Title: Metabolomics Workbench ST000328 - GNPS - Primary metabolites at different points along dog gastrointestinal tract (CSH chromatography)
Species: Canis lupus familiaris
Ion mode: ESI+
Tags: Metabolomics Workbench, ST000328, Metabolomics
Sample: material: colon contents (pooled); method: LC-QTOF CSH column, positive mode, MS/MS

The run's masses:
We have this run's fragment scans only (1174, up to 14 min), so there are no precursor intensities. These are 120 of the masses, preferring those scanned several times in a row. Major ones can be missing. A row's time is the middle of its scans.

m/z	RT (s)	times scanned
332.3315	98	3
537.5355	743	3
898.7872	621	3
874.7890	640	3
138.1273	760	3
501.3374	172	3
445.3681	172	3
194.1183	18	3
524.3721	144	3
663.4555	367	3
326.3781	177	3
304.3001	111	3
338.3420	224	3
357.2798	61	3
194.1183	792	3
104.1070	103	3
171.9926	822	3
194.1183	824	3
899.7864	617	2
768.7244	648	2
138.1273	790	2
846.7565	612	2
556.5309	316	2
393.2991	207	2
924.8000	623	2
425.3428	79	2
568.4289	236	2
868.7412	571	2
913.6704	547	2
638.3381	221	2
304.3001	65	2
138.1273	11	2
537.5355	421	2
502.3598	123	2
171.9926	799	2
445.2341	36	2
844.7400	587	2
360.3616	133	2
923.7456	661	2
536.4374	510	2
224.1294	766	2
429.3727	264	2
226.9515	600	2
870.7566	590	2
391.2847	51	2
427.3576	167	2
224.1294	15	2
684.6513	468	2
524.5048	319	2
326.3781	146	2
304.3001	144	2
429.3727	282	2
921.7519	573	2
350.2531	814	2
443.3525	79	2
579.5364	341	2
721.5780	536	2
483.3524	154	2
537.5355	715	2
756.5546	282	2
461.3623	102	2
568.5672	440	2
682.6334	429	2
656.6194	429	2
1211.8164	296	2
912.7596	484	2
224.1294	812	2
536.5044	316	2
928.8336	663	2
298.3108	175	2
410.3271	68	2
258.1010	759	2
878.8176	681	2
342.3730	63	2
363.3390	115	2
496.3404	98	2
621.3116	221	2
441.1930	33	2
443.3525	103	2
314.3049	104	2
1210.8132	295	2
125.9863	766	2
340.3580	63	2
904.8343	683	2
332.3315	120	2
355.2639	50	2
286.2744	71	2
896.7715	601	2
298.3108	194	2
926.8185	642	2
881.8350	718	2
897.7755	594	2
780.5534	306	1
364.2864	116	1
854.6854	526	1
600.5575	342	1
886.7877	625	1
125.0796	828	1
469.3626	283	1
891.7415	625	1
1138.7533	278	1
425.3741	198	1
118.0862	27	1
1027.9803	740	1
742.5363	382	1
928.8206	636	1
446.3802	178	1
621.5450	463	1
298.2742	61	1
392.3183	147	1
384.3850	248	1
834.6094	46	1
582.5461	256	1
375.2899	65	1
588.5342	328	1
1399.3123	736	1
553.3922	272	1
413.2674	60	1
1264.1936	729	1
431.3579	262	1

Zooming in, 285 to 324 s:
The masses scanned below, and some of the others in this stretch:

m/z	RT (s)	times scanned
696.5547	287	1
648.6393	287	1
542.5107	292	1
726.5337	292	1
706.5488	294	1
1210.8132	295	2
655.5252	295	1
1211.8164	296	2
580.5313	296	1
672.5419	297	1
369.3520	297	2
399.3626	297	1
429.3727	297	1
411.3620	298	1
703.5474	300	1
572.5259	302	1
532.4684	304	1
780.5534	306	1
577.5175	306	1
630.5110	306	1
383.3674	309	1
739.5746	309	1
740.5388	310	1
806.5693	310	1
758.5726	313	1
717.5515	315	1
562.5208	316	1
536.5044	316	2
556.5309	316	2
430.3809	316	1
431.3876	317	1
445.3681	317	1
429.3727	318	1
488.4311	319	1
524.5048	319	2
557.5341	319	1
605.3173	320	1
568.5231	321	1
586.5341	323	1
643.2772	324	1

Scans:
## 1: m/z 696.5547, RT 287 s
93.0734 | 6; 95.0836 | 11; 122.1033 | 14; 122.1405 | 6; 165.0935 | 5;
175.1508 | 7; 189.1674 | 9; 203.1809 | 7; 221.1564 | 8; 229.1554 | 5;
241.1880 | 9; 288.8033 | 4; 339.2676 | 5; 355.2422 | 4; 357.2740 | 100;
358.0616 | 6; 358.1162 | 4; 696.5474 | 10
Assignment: Best ion formula, uncertain: C44H74NO5+. A better scan would help confirm this. Some main peaks are unassigned, so the spectrum may be mixed.

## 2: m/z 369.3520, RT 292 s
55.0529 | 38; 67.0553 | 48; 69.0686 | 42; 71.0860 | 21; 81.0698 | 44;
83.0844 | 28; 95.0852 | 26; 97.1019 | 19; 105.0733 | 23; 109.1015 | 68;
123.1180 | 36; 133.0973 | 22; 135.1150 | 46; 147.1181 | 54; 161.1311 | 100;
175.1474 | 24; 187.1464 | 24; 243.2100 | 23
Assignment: [M+H-2H2O]+ of C27H48O2; a weak lead is 5-beta-cholestan-3-beta,6-beta-diol, CC(C)CCCC(C)C1CCC2C3CC(O)C4CC(O)CCC4(C)C3CCC12C or something close to it.

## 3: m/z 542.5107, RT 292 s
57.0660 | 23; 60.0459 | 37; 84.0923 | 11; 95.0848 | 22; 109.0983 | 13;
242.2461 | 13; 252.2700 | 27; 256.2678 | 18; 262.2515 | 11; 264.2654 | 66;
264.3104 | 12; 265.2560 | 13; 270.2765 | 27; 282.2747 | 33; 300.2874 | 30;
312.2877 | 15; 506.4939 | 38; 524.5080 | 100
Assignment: Small ions: 95.0848 C7H11+.

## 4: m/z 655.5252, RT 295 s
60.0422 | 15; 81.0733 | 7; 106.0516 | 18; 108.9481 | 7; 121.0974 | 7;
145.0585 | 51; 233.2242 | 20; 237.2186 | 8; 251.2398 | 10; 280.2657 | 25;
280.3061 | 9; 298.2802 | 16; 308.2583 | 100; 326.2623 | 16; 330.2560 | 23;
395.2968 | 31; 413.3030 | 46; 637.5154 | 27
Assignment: Best ion formula, uncertain: C37H71N2O7+. This spectrum alone may not be enough to confirm it.

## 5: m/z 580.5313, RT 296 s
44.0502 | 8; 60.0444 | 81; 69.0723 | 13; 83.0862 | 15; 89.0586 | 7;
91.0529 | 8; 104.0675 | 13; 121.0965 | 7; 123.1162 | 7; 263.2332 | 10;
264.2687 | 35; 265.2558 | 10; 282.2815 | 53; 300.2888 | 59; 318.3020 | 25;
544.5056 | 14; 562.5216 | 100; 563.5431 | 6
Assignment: C36H70NO4+; most likely C36H69NO4 as [M+H]+. No structure assigned.
Fragment ions:
562.5216 = C36H68NO3+ loss of H2O
544.5056 = C36H66NO2+ loss of 2 H2O
300.2888 = C18H38NO2+
264.2687 = C18H34N+
123.1162 = C9H15+
83.0862 = C6H11+
60.0444 = C2H6NO+
44.0502 = C2H6N+

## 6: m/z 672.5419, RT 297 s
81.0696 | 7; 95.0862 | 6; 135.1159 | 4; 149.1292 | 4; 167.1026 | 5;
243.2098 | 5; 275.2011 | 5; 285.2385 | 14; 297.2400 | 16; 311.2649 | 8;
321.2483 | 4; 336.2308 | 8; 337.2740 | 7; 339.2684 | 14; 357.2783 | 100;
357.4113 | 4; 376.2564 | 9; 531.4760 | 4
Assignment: Best ion formula, uncertain: C38H74NO8+.
Fragment ions:
531.4760 = C35H63O3+
357.2783 = C24H37O2+
339.2684 = C24H35O+
337.2740 = C21H37O3+
336.2308 = C23H30NO+
297.2400 = C18H33O3+
275.2011 = C18H27O2+
243.2098 = C18H27+
135.1159 = C10H15+
95.0862 = C7H11+
81.0696 = C6H9+

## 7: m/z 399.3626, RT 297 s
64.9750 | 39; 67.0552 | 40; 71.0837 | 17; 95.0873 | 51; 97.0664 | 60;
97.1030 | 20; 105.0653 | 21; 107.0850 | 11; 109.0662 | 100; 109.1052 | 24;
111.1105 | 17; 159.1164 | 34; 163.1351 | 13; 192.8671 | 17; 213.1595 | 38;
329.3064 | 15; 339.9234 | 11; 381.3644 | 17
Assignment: Small ions: 159.1164 C12H15+, 107.0850 C8H11+, 105.0653 C3H9N2O2+, 67.0552 C5H7+.

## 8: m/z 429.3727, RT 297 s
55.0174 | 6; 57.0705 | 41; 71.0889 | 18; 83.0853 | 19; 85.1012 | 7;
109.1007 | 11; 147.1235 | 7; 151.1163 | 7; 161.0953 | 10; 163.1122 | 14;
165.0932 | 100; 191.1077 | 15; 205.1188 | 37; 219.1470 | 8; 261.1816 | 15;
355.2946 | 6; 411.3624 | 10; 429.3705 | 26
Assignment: Ion formula C29H49O2+; adduct and structure open. Some main peaks are unassigned, so the spectrum may be mixed.

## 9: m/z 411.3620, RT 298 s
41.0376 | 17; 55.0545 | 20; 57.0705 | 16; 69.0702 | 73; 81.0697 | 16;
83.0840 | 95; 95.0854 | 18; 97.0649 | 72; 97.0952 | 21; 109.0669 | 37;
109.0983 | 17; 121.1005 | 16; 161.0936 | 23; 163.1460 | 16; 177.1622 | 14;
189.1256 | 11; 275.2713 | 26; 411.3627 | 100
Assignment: Best ion formula, uncertain: C29H47O+.
Fragment ions:
411.3627 = precursor
275.2713 = C20H35+
121.1005 = C9H13+
97.0649 = C6H9O+
95.0854 = C7H11+
81.0697 = C6H9+
69.0702 = C5H9+
57.0705 = C4H9+
55.0545 = C4H7+
41.0376 = C3H5+
Candidates for C29H46O [M+H]+, with the chance of each:
Stigmasta-4,22-dien-3-one, CCC(C=CC(C)C1CCC2C3CCC4=CC(=O)CCC4(C)C3CCC12C)C(C)C, p=0.22
CCC(C=CC(C)C1CCC2C3CC(=O)C4=CCCCC4(C)C3CCC12C)C(C)C, p=0.04
something else, p=0.74

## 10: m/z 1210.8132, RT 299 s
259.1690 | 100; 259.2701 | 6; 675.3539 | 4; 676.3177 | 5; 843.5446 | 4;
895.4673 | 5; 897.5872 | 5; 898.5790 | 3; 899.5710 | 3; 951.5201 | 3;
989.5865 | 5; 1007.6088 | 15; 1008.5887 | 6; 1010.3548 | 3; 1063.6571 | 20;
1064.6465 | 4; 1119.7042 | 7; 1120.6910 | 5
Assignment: Best ion formula, uncertain: C61H109N11NaO12+.
Fragment ions:
1063.6571 = C56H92N6NaO12+
1007.6088 = C51H84N8NaO11+
259.1690 = C17H23O2+
Candidates for C61H109N11O12 [M+Na]+, with the chance of each:
Cyclosporin B, CC=CCC(C)C(O)C1C(=O)NC(C)C(=O)N(C)CC(=O)N(C)C(CC(C)C)C(=O)NC(C(C)C)C(=O)N(C)C(CC(C)C)C(=O)NC(C)C(=O)NC(C)C(=O)N(C)C(CC(C)C)C(=O)N(C)C(CC(C)C)C(=O)N(C)C(C(C)C)C(=O)N1C, p=0.10
Cyclosporin E, CC=CCC(C)C(O)C1C(=O)NC(CC)C(=O)N(C)CC(=O)N(C)C(CC(C)C)C(=O)NC(C(C)C)C(=O)N(C)C(CC(C)C)C(=O)NC(C)C(=O)NC(C)C(=O)N(C)C(CC(C)C)C(=O)N(C)C(CC(C)C)C(=O)NC(C(C)C)C(=O)N1C, p=0.06
cyclosporin A metabolite M21, CC=CCC(C)C(O)C1C(=O)NC(CC)C(=O)N(C)CC(=O)NC(CC(C)C)C(=O)NC(C(C)C)C(=O)N(C)C(CC(C)C)C(=O)NC(C)C(=O)NC(C)C(=O)N(C)C(CC(C)C)C(=O)N(C)C(CC(C)C)C(=O)N(C)C(C(C)C)C(=O)N1C, p=0.04
something else, p=0.80

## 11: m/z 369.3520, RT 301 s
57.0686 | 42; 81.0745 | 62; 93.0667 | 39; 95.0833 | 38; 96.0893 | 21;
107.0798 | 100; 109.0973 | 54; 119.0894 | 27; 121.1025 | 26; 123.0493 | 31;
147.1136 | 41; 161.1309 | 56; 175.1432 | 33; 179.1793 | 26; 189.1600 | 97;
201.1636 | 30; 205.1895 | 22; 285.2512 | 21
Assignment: Best ion formula, uncertain: C27H45+. Some main peaks are unassigned, so the spectrum may be mixed.

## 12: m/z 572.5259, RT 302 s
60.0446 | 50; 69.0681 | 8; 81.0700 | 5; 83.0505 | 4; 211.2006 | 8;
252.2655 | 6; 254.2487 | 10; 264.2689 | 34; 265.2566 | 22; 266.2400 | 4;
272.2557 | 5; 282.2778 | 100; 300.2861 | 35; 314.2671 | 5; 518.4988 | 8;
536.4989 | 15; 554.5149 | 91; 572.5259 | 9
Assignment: C34H70NO5+; most likely C34H69NO5 as [M+H]+. No structure assigned.
Fragment ions:
572.5259 = precursor
554.5149 = C34H68NO4+ loss of H2O
536.4989 = C34H66NO3+ loss of 2 H2O
314.2671 = C18H36NO3+
282.2778 = C18H36NO+
264.2689 = C18H34N+
254.2487 = C16H32NO+
81.0700 = C6H9+
60.0446 = C2H6NO+

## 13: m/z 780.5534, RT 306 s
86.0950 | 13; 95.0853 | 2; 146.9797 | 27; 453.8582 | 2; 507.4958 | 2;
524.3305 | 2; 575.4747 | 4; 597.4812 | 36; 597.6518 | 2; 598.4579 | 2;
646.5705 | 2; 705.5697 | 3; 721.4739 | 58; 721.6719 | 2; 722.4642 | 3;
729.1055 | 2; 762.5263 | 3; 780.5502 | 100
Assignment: C42H80NNaO8P+; most likely C42H80NO8P as [M+Na]+. No structure assigned. A better scan would help confirm this.
Fragment ions:
780.5502 = precursor
721.4739 = C39H71NaO8P+ loss of C3H9N

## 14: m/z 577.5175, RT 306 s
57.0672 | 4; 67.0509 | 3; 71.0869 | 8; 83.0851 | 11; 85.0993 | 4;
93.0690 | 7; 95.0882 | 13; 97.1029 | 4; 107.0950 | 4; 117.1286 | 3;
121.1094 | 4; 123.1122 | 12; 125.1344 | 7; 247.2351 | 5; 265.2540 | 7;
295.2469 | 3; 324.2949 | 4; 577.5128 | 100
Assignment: Small ions: 93.0690 C7H9+, 83.0851 C6H11+.

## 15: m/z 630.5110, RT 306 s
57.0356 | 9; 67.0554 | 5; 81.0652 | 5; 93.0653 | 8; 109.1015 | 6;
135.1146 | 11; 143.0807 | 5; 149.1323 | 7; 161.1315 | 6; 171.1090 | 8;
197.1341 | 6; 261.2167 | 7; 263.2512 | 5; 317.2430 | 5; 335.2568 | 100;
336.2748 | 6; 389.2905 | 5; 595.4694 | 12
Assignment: diacylglycerol; DG 18:3_18:3; C39H64O5; [M+NH4]+.
Fragment ions:
595.4694 = C39H63O4+ loss of H2O + NH3
336.2748 = C17H38NO5+
335.2568 = C21H35O3+
161.1315 = C12H17+
149.1323 = C11H17+
109.1015 = C8H13+

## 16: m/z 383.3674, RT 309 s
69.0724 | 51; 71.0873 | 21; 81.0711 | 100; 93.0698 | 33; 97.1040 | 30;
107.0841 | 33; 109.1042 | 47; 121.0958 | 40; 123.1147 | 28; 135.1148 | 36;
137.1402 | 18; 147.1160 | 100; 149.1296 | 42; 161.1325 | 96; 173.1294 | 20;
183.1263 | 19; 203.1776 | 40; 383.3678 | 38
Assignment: Best ion formula, uncertain: C28H47+. A better scan would help confirm this.

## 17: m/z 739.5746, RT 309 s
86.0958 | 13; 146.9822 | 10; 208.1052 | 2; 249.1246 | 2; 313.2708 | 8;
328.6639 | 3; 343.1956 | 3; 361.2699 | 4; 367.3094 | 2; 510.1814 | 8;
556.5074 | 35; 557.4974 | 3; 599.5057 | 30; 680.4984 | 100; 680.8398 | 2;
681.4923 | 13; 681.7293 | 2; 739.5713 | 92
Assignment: Likely the lipid SM 35:1;O2 (C40H81N2O6P, [M+Na]+).
Fragment ions:
739.5713 = precursor
681.4923 = C36H71N2NaO6P+ loss of C4H10
680.4984 = C37H72NNaO6P+ loss of C3H9N
146.9822 = C2H5NaO4P+
86.0958 = C5H12N+

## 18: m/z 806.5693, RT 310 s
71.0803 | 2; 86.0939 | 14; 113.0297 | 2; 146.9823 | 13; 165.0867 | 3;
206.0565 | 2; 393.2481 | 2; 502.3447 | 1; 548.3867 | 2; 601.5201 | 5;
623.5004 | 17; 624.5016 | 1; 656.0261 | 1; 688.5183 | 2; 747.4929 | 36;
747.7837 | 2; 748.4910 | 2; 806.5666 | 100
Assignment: Likely the lipid PC 36:3 (C44H82NO8P, [M+Na]+).
Fragment ions:
806.5666 = precursor
748.4910 = C40H72NNaO8P+ loss of C4H10
747.4929 = C41H73NaO8P+ loss of C3H9N
548.3867 = C32H55NO4P+
146.9823 = C2H5NaO4P+

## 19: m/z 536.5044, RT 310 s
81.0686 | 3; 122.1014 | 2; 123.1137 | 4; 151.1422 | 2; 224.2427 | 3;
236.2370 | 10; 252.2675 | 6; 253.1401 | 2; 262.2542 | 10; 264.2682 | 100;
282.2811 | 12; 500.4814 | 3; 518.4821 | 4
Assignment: Level 3: Cer 18:1;O2/16:1 | C34H65NO3 | [M+H]+. Double-bond positions are not determined.
Fragment ions:
264.2682 = C18H34N+
262.2542 = C18H32N+
252.2675 = C17H34N+
236.2370 = C16H30N+

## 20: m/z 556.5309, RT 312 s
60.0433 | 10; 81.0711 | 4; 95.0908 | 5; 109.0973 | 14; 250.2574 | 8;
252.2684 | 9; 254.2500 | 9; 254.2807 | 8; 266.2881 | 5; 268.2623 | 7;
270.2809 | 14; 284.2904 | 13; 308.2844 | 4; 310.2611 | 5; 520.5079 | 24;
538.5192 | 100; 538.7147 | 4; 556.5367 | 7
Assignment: Likely the lipid Cer 34:0;O3 (C34H69NO4, [M+H]+).
Fragment ions:
538.5192 = C34H68NO3+ loss of H2O
520.5079 = C34H66NO2+ loss of 2 H2O
268.2623 = C17H34NO+
252.2684 = C17H34N+
60.0433 = C2H6NO+

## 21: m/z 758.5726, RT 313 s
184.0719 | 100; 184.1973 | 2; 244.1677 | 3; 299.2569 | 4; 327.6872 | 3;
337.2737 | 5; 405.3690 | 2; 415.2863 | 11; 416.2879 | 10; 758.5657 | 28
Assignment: PC 34:2, C42H80NO8P, [M+H]+; phosphatidylcholine by its class-specific fragments.
Fragment ions:
758.5657 = precursor
337.2737 = C21H37O3+
299.2569 = C18H35O3+
184.0719 = C5H15NO4P+

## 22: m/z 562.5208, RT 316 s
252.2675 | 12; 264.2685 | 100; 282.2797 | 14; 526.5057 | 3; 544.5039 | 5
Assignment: The fragments point to ceramide: Cer 18:1;O2/18:2, C36H67NO3, [M+H]+.
Fragment ions:
544.5039 = C36H66NO2+ loss of H2O
282.2797 = C18H36NO+
264.2685 = C18H34N+
252.2675 = C17H34N+

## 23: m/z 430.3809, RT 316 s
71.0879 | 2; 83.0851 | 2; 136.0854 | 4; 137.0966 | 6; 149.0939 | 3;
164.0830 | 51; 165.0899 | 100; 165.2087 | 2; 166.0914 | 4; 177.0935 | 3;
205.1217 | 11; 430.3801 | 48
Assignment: Small ions: 137.0966 C9H13O+. Tentative formulas, best first: C25H53NO2P+ 0.09.

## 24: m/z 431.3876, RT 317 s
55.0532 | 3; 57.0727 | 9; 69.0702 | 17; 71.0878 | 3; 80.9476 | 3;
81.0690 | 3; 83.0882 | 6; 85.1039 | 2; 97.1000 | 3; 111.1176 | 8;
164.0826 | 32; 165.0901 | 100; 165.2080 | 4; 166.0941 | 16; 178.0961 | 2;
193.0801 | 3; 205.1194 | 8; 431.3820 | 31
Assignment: alpha-Tocopherol, Cc1c(C)c2c(c(C)c1O)CCC(C)(CCCC(C)CCCC(C)CCCC(C)C)O2 or a close isomer (C29H50O2, [M+H]+).
Fragment ions:
165.0901 = C10H13O2+
164.0826 = C10H12O2+•
111.1176 = C8H15+
69.0702 = C5H9+
Candidates for C29H50O2 [M+H]+, with the chance of each:
alpha-Tocopherol, Cc1c(C)c2c(c(C)c1O)CCC(C)(CCCC(C)CCCC(C)CCCC(C)C)O2, p=0.31
COc1cc2c(c(C)c1C)OC(C)(CCCC(C)CCCC(C)CCCC(C)C)CC2, p=0.03
something else, p=0.66

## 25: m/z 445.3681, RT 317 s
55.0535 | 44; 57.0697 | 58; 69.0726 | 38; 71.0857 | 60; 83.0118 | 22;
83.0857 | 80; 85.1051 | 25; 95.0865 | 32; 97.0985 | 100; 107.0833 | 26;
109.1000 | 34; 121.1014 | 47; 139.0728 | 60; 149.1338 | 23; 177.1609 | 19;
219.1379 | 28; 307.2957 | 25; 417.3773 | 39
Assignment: Best ion formula, uncertain: C29H49O3+. Some main peaks are unassigned, so the spectrum may be mixed.

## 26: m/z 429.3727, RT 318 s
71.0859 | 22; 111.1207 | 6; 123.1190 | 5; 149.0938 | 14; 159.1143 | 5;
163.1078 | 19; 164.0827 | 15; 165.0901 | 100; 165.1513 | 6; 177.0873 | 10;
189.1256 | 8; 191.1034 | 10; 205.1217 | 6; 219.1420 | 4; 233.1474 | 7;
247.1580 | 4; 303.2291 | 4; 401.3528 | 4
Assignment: Small ions: 71.0859 C5H11+. Tentative formulas, best first: C29H49O2+ 0.41.

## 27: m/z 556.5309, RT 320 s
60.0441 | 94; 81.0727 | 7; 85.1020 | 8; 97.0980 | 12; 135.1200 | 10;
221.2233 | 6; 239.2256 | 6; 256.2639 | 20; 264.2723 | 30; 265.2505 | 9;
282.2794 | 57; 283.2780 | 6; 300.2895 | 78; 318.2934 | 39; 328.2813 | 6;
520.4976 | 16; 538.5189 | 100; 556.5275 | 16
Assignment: Likely the lipid Cer 34:0;O3 (C34H69NO4, [M+H]+).
Fragment ions:
556.5275 = precursor
538.5189 = C34H68NO3+ loss of H2O
300.2895 = C18H38NO2+
282.2794 = C18H36NO+
265.2505 = C18H33O+
256.2639 = C16H34NO+
85.1020 = C6H13+
60.0441 = C2H6NO+

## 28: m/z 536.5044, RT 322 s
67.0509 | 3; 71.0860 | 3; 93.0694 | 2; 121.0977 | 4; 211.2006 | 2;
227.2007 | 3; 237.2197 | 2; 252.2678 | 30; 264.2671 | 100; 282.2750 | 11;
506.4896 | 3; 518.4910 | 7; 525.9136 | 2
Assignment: Tentatively the lipid Cer 34:2;O2 (C34H65NO3, [M+H]+).
Fragment ions:
518.4910 = C34H64NO2+ loss of H2O
264.2671 = C18H34N+
252.2678 = C17H34N+

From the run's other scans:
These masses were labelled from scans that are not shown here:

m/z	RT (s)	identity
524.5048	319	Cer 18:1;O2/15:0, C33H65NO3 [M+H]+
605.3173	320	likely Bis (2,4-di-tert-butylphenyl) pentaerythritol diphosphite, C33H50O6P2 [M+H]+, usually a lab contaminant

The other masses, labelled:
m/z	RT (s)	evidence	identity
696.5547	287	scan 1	tentatively C44H74NO5+ (the spectrum may be mixed)
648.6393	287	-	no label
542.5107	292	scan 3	no label
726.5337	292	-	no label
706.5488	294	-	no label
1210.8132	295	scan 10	tentatively C61H109N11NaO12+
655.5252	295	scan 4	tentatively C37H71N2O7+
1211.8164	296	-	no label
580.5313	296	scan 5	probably C36H69NO4 [M+H]+
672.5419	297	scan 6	tentatively C38H74NO8+
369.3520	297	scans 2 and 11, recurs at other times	tentatively 5-beta-cholestan-3-beta,6-beta-diol or an isomer, C27H48O2 [M+H-2H2O]+ (perhaps background, or a peak's tail)
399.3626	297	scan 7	no label
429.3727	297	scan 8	probably C29H49O2+ (the spectrum may be mixed)
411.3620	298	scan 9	tentatively C29H47O+
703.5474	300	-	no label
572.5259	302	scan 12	probably C34H69NO5 [M+H]+
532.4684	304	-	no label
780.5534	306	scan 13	probably C42H80NO8P [M+Na]+
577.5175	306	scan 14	no label
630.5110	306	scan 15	DG 18:3_18:3, C39H64O5 [M+NH4]+
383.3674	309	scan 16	tentatively C28H47+
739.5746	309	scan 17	likely SM 35:1;O2, C40H81N2O6P [M+Na]+
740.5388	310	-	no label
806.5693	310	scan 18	likely PC 36:3, C44H82NO8P [M+Na]+
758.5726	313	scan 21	PC 34:2, C42H80NO8P [M+H]+
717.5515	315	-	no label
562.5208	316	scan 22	Cer 18:1;O2/18:2, C36H67NO3 [M+H]+
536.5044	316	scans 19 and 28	Cer 18:1;O2/16:1, C34H65NO3 [M+H]+
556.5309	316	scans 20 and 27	likely Cer 34:0;O3, C34H69NO4 [M+H]+
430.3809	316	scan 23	no label
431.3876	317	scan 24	alpha-Tocopherol or an isomer, C29H50O2 [M+H]+
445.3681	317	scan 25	tentatively C29H49O3+ (the spectrum may be mixed)
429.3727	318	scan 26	no label
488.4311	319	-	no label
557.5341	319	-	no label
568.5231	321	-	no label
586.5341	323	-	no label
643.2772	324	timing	probably [M+K]+ of the molecule that gives 605.3173 (C33H50O6P2), usually a lab contaminant

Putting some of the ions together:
- At 320 s, 2 masses probably come from one molecule, likely Bis (2,4-di-tert-butylphenyl) pentaerythritol diphosphite (C33H50O6P2), usually a lab contaminant: 605.3173 [M+H]+ and 643.2772 [M+K]+.